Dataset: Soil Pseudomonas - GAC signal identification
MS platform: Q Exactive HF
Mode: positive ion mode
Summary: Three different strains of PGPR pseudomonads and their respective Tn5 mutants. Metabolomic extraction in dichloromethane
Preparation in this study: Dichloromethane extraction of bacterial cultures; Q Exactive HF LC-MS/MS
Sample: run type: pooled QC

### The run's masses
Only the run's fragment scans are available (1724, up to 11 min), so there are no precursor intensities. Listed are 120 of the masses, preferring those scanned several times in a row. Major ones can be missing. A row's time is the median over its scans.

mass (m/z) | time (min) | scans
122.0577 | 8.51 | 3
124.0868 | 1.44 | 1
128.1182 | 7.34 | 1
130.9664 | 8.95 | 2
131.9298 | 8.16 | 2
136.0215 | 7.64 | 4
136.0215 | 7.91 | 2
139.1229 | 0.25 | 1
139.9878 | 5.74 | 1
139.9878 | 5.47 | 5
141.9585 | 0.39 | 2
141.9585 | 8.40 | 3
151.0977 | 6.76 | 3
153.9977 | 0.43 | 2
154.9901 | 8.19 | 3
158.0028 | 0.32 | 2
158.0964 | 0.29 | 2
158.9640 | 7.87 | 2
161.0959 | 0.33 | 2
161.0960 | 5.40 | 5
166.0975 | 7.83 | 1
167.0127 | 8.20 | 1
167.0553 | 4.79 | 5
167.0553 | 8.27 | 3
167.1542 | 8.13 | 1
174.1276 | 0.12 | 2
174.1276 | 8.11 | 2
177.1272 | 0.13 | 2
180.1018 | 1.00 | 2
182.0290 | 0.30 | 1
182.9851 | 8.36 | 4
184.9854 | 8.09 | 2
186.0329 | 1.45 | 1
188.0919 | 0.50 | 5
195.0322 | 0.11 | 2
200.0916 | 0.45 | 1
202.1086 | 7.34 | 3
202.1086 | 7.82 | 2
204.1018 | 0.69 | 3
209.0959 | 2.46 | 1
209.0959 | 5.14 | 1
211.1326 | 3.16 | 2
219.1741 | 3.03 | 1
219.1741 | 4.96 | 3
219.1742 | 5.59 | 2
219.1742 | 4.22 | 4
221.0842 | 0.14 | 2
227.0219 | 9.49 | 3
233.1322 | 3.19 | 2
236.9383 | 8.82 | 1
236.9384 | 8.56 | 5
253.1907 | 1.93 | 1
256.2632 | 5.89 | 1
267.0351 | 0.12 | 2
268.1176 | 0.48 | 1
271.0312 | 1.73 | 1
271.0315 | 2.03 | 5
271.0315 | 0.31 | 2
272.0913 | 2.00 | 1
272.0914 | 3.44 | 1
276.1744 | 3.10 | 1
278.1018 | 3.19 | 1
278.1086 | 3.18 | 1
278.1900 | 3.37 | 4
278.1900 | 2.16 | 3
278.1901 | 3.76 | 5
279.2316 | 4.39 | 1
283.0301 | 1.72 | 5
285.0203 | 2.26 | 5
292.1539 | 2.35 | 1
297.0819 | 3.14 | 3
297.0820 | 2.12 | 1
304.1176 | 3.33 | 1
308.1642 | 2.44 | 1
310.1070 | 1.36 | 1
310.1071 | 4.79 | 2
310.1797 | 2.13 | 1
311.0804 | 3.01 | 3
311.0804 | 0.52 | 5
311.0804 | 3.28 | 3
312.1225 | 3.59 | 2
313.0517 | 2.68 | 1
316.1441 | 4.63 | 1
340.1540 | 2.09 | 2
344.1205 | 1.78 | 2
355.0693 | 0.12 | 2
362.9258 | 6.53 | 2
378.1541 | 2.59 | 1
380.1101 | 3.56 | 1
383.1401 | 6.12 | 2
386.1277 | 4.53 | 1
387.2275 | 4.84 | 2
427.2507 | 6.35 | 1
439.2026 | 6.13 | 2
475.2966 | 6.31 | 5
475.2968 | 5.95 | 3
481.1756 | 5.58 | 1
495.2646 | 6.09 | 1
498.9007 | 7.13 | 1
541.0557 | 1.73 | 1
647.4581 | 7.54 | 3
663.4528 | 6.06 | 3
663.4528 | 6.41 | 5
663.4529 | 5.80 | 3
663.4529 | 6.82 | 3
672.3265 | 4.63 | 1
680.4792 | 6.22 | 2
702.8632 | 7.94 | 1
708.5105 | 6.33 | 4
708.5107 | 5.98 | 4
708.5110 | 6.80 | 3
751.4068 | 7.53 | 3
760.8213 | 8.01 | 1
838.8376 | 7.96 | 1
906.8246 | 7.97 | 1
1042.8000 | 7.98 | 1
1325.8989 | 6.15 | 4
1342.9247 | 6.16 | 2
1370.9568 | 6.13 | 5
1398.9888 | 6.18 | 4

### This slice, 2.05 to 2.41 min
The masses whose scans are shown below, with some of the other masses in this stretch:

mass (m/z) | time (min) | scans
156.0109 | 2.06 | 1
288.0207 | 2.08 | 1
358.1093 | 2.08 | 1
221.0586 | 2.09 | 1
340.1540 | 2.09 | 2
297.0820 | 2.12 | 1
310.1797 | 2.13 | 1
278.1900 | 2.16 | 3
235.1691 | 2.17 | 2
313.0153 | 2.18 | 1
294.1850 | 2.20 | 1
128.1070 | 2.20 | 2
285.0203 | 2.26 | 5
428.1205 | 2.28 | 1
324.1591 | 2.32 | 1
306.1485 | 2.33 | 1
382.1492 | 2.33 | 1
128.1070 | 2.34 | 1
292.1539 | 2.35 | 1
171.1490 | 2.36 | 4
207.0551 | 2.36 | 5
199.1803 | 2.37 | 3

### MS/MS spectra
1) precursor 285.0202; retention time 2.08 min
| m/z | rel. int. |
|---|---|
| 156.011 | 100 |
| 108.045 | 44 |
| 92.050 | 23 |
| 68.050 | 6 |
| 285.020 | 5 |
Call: Putatively Sulfachloropyridazine (C10H9ClN4O2S, [M+H]+): Nc1ccc(S(=O)(=O)Nc2ccc(Cl)nn2)cc1. Class: Benzenoids > Benzene and substituted derivatives.
Peaks: 285.020 C10H10ClN4O2S+ (precursor); 156.011 C6H6NO2S+ (piece *S(=O)(=O)c1ccc(N)cc1); 108.045 C6H6NO+; 92.050 C6H6N+ (piece *c1ccc(N)cc1); 68.050 C4H6N+

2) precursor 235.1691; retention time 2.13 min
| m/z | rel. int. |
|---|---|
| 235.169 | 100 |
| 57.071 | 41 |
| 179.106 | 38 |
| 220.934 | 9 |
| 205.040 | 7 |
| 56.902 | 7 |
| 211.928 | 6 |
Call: Ion C15H23O2+, likely [M+H]+ of C15H22O2; structure open.
Peaks: 235.169 C15H23O2+ (precursor); 179.106 C11H15O2+ (C4H8 lost); 57.071 C4H9+
Chance of each structure for C15H22O2 [M+H]+: 0.47 3,5-Ditert-butyl-4-hydroxybenzaldehyde, CC(C)(C)c1cc(C=O)cc(C(C)(C)C)c1O; 0.05 3,5-Di-tert-butylsalicylaldehyde, CC(C)(C)c1cc(C=O)c(O)c(C(C)(C)C)c1; 0.48 not listed

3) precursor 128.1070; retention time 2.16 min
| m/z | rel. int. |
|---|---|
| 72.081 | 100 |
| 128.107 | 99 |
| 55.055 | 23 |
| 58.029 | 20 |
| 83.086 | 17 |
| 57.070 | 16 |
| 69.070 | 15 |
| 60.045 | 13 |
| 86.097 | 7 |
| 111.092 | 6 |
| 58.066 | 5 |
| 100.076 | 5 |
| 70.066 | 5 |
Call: The ion is C7H14NO+.
Peaks: 128.107 C7H14NO+ (precursor); 100.076 C5H10NO+ (C2H4 lost); 86.097 C5H12N+ (C2H2O lost); 83.086 C6H11+ (CH3NO lost); 72.081 C4H10N+ (C3H4O lost); 70.066 C4H8N+ (C3H6O lost); 69.070 C5H9+ (C2H5NO lost); 60.045 C2H6NO+ (C5H8 lost); 58.066 C3H8N+ (C4H6O lost); 58.029 C2H4NO+ (C5H10 lost); 57.070 C4H9+ (C3H5NO lost); 55.055 C4H7+ (C3H7NO lost)

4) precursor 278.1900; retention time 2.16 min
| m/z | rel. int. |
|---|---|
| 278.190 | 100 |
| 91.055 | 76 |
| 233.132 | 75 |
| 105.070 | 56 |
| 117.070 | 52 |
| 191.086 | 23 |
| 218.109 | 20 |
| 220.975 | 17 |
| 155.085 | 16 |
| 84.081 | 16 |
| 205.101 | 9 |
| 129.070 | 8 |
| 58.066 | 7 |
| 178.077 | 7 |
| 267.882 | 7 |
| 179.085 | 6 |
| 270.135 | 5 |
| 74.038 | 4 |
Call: The ion is C20H24N+. Class: Dibenzocycloheptenes.
Peaks: 278.190 C20H24N+ (precursor); 218.109 C17H14+•; 205.101 C16H13+ (C4H11N lost); 191.086 C15H11+ (C5H13N lost); 179.085 C14H11+ (C6H13N lost); 155.085 C12H11+; 129.070 C10H9+; 117.070 C9H9+; 105.070 C8H9+; 91.055 C7H7+; 84.081 C5H10N+; 58.066 C3H8N+

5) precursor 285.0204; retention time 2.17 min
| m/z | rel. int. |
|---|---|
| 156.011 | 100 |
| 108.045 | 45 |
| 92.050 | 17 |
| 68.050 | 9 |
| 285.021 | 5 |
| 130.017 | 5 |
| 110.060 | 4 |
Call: Level 2: Sulfachloropyridazine | C10H9ClN4O2S | [M+H]+ | Nc1ccc(S(=O)(=O)Nc2ccc(Cl)nn2)cc1.
Peaks: 285.021 C10H10ClN4O2S+ (precursor); 156.011 C6H6NO2S+ (piece *S(=O)(=O)c1ccc(N)cc1); 130.017 C4H5ClN3+ (piece *Nc1ccc(Cl)nn1); 110.060 C6H8NO+; 108.045 C6H6NO+; 92.050 C6H6N+ (piece *c1ccc(N)cc1); 68.050 C4H6N+

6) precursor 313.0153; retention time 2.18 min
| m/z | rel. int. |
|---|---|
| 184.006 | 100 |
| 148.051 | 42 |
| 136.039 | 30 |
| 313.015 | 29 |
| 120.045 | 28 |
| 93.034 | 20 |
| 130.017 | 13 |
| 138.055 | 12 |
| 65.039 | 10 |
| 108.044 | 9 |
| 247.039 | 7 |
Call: Ion C11H10ClN4O3S+, likely [M+H]+ of C11H9ClN4O3S; structure open. Class: Benzene and substituted derivatives.
Peaks: 313.015 C11H10ClN4O3S+ (precursor); 247.039 C11H8ClN4O+ (H2O2S lost); 184.006 C7H6NO3S+; 148.051 C7H6N3O+; 138.055 C7H8NO2+; 136.039 C7H6NO2+; 130.017 C4H5ClN3+; 120.045 C7H6NO+; 108.044 C6H6NO+; 93.034 C6H5O+; 65.039 C5H5+
Chance of each structure for C11H9ClN4O3S [M+H]+: 0.23 N-[4-[(6-chloropyridazin-3-yl)sulfamoyl]phenyl]formamide, O=CNc1ccc(S(=O)(=O)Nc2ccc(Cl)nn2)cc1 (in silico); 0.77 not listed

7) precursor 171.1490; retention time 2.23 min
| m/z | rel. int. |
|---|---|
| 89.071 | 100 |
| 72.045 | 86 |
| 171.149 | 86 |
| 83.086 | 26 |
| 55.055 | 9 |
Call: Ion C9H19N2O+, likely [M+H]+ of C9H18N2O; structure open.
Peaks: 171.149 C9H19N2O+ (precursor); 89.071 C3H9N2O+ (C6H10 lost); 83.086 C6H11+ (C3H8N2O lost); 72.045 C3H6NO+ (C6H13N lost); 55.055 C4H7+
Chance of each structure for C9H18N2O [M+H]+: 0.28 3-Cyclohexyl-1,1-dimethylurea, CN(C)C(=O)NC1CCCCC1; 0.72 not listed

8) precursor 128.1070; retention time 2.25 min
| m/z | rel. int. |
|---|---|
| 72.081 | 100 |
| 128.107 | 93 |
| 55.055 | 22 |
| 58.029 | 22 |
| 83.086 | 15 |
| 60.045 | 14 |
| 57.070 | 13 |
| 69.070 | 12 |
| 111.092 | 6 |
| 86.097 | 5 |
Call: The ion is C7H14NO+.
Peaks: 128.107 C7H14NO+ (precursor); 86.097 C5H12N+ (C2H2O lost); 83.086 C6H11+ (CH3NO lost); 72.081 C4H10N+ (C3H4O lost); 69.070 C5H9+ (C2H5NO lost); 60.045 C2H6NO+ (C5H8 lost); 58.029 C2H4NO+ (C5H10 lost); 57.070 C4H9+ (C3H5NO lost); 55.055 C4H7+ (C3H7NO lost)

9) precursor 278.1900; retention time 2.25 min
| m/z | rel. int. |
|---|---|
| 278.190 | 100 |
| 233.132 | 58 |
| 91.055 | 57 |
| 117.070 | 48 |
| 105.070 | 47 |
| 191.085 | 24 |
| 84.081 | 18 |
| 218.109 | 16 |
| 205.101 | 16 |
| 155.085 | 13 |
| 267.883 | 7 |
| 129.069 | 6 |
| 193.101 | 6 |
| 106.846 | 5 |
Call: The ion is C20H24N+.
Peaks: 278.190 C20H24N+ (precursor); 233.132 C18H17+ (C2H7N lost); 218.109 C17H14+•; 205.101 C16H13+ (C4H11N lost); 193.101 C15H13+ (C5H11N lost); 191.085 C15H11+ (C5H13N lost); 155.085 C12H11+; 129.069 C10H9+; 117.070 C9H9+; 105.070 C8H9+; 91.055 C7H7+; 84.081 C5H10N+

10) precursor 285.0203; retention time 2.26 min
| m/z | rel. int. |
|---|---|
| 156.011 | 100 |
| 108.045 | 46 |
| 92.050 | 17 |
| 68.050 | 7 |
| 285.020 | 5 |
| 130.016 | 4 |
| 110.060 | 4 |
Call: [M+H]+, C10H9ClN4O2S, c1(Cl)ccc(NS(=O)(=O)c2ccc(N)cc2)nn1, Sulfachloropyridazine [level 2]. Belongs to Benzene and substituted derivatives.
Peaks: 285.020 C10H10ClN4O2S+ (precursor); 156.011 C6H6NO2S+ (piece *S(=O)(=O)c1ccc(N)cc1); 130.016 C4H5ClN3+ (piece *Nc1ccc(Cl)nn1); 110.060 C6H8NO+; 108.045 C6H6NO+; 92.050 C6H6N+ (piece *c1ccc(N)cc1); 68.050 C4H6N+

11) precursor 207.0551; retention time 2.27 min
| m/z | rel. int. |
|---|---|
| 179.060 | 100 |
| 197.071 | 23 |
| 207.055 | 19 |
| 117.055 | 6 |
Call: C13H8N2O2, seen as [M+H-H2O]+; assigned to phenazine-1-carboxylic acid, O=C(O)c1cccc2nc3ccccc3nc12.
Peaks: 207.055 C13H7N2O+ (precursor); 179.060 C12H7N2+ (CO lost)
Chance of each structure for C13H8N2O2 [M+H-H2O]+: 0.96 phenazine-1-carboxylic acid, O=C(O)c1cccc2nc3ccccc3nc12; 0.04 not listed

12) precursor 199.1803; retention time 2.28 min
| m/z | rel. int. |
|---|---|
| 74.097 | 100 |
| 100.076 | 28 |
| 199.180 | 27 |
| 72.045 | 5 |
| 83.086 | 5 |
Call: Ion C11H23N2O+, likely [M+H]+ of C11H22N2O; structure open. Class: Organic carbonic acids and derivatives.
Peaks: 199.180 C11H23N2O+ (precursor); 100.076 C5H10NO+ (C6H13N lost); 83.086 C6H11+; 74.097 C4H12N+; 72.045 C3H6NO+
Chance of each structure for C11H22N2O [M+H]+: 0.20 3-cyclohexyl-1,1-diethylurea, CCN(CC)C(=O)NC1CCCCC1; 0.80 not listed

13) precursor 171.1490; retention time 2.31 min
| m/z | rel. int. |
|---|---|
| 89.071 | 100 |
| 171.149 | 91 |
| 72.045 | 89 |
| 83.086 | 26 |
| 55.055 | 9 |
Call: Ion C9H19N2O+, likely [M+H]+ of C9H18N2O; structure open.
Peaks: 171.149 C9H19N2O+ (precursor); 89.071 C3H9N2O+ (C6H10 lost); 83.086 C6H11+ (C3H8N2O lost); 72.045 C3H6NO+ (C6H13N lost); 55.055 C4H7+
Chance of each structure for C9H18N2O [M+H]+: 0.28 3-Cyclohexyl-1,1-dimethylurea, CN(C)C(=O)NC1CCCCC1; 0.72 not listed

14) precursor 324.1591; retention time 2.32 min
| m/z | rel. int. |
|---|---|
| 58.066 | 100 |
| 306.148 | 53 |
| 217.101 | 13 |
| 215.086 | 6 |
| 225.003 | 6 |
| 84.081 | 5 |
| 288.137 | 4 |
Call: Ion C20H22NO3+, likely [M+H]+ of C20H21NO3; structure open.
Peaks: 306.148 C20H20NO2+ (H2O lost); 217.101 C17H13+; 215.086 C17H11+; 84.081 C5H10N+; 58.066 C3H8N+

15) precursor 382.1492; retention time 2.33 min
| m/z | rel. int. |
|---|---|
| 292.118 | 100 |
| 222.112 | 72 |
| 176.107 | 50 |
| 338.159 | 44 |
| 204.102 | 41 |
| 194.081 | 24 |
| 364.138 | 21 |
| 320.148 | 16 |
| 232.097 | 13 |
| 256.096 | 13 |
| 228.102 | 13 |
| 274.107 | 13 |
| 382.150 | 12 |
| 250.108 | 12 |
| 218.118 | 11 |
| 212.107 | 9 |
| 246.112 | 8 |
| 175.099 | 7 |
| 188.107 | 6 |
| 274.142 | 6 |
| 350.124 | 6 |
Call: Ion C18H24NO8+, likely [M+H]+ of C18H23NO8; structure open.
Peaks: 382.150 C18H24NO8+ (precursor); 350.124 C17H20NO7+ (CH4O lost); 292.118 C15H18NO5+ (C3H6O3 lost); 274.107 C15H16NO4+; 250.108 C13H16NO4+; 246.112 C14H16NO3+; 232.097 C13H14NO3+; 228.102 C14H14NO2+; 222.112 C12H16NO3+; 218.118 C13H16NO2+; 212.107 C14H14NO+; 204.102 C12H14NO2+; 194.081 C10H12NO3+; 188.107 C12H14NO+; 176.107 C11H14NO+

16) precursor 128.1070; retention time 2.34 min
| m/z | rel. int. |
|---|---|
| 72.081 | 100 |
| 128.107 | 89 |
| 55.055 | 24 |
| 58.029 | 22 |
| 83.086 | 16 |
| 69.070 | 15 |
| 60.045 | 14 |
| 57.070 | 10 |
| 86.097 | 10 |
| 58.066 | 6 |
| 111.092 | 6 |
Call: The ion is C7H14NO+.
Peaks: 128.107 C7H14NO+ (precursor); 86.097 C5H12N+ (C2H2O lost); 83.086 C6H11+ (CH3NO lost); 72.081 C4H10N+ (C3H4O lost); 69.070 C5H9+ (C2H5NO lost); 60.045 C2H6NO+ (C5H8 lost); 58.066 C3H8N+ (C4H6O lost); 58.029 C2H4NO+ (C5H10 lost); 57.070 C4H9+ (C3H5NO lost); 55.055 C4H7+ (C3H7NO lost)

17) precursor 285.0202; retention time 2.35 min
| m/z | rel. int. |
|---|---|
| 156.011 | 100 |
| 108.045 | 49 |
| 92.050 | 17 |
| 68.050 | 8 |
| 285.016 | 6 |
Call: Putatively Sulfachloropyridazine (C10H9ClN4O2S, [M+H]+): Nc1ccc(S(=O)(=O)Nc2ccc(Cl)nn2)cc1.
Peaks: 156.011 C6H6NO2S+ (piece *S(=O)(=O)c1ccc(N)cc1); 108.045 C6H6NO+; 92.050 C6H6N+ (piece *c1ccc(N)cc1); 68.050 C4H6N+

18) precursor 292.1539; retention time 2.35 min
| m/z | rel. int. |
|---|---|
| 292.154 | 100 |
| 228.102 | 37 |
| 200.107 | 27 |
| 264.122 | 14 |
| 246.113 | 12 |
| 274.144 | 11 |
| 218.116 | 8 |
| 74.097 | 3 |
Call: Ion C16H22NO4+, likely [M+H]+ of C16H21NO4; structure open.
Peaks: 292.154 C16H22NO4+ (precursor); 274.144 C16H20NO3+ (H2O lost); 264.122 C14H18NO4+ (C2H4 lost); 246.113 C14H16NO3+ (C2H6O lost); 228.102 C14H14NO2+; 200.107 C13H14NO+ (C3H8O3 lost); 74.097 C4H12N+

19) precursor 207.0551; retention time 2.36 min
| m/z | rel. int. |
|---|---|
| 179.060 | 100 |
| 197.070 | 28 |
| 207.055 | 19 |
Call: C13H8N2O2, seen as [M+H-H2O]+; assigned to phenazine-1-carboxylic acid, O=C(O)c1cccc2nc3ccccc3nc12.
Peaks: 207.055 C13H7N2O+ (precursor); 179.060 C12H7N2+ (CO lost)
Chance of each structure for C13H8N2O2 [M+H-H2O]+: 0.96 phenazine-1-carboxylic acid, O=C(O)c1cccc2nc3ccccc3nc12; 0.04 not listed

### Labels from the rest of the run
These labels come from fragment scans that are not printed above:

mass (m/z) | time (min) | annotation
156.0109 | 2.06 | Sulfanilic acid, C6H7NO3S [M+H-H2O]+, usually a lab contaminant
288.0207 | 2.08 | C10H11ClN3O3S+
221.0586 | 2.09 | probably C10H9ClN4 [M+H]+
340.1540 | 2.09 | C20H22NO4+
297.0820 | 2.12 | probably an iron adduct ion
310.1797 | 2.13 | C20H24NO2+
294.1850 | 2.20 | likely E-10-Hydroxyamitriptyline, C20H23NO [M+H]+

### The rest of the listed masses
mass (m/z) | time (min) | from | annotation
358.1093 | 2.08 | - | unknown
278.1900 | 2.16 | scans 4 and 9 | C20H24N+
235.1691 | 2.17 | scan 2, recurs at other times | probably C15H22O2 [M+H]+ (perhaps background, or a peak's tail)
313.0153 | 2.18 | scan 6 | probably C11H9ClN4O3S [M+H]+
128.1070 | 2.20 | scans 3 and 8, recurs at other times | C7H14NO+ (perhaps background, or a peak's tail)
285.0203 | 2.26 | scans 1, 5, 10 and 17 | putatively Sulfachloropyridazine, C10H9ClN4O2S [M+H]+, often an added standard
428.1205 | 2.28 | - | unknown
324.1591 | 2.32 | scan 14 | probably C20H21NO3 [M+H]+
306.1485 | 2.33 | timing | probably [M+H-H2O]+ of the molecule that gives 324.1591 (C20H21NO3)
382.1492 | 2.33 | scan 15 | probably C18H23NO8 [M+H]+
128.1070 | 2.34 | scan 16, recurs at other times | C7H14NO+ (perhaps background, or a peak's tail)
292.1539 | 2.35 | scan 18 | probably C16H21NO4 [M+H]+
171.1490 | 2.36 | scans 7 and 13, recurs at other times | probably C9H18N2O [M+H]+ (perhaps background, or a peak's tail)
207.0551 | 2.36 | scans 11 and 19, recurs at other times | phenazine-1-carboxylic acid, C13H8N2O2 [M+H-H2O]+ (perhaps background, or a peak's tail)
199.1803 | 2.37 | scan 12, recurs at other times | probably C11H22N2O [M+H]+ (perhaps background, or a peak's tail)

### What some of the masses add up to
- At 2.32 min, 2 masses probably come from one molecule, C20H21NO3: 324.1591 [M+H]+ and 306.1485 [M+H-H2O]+.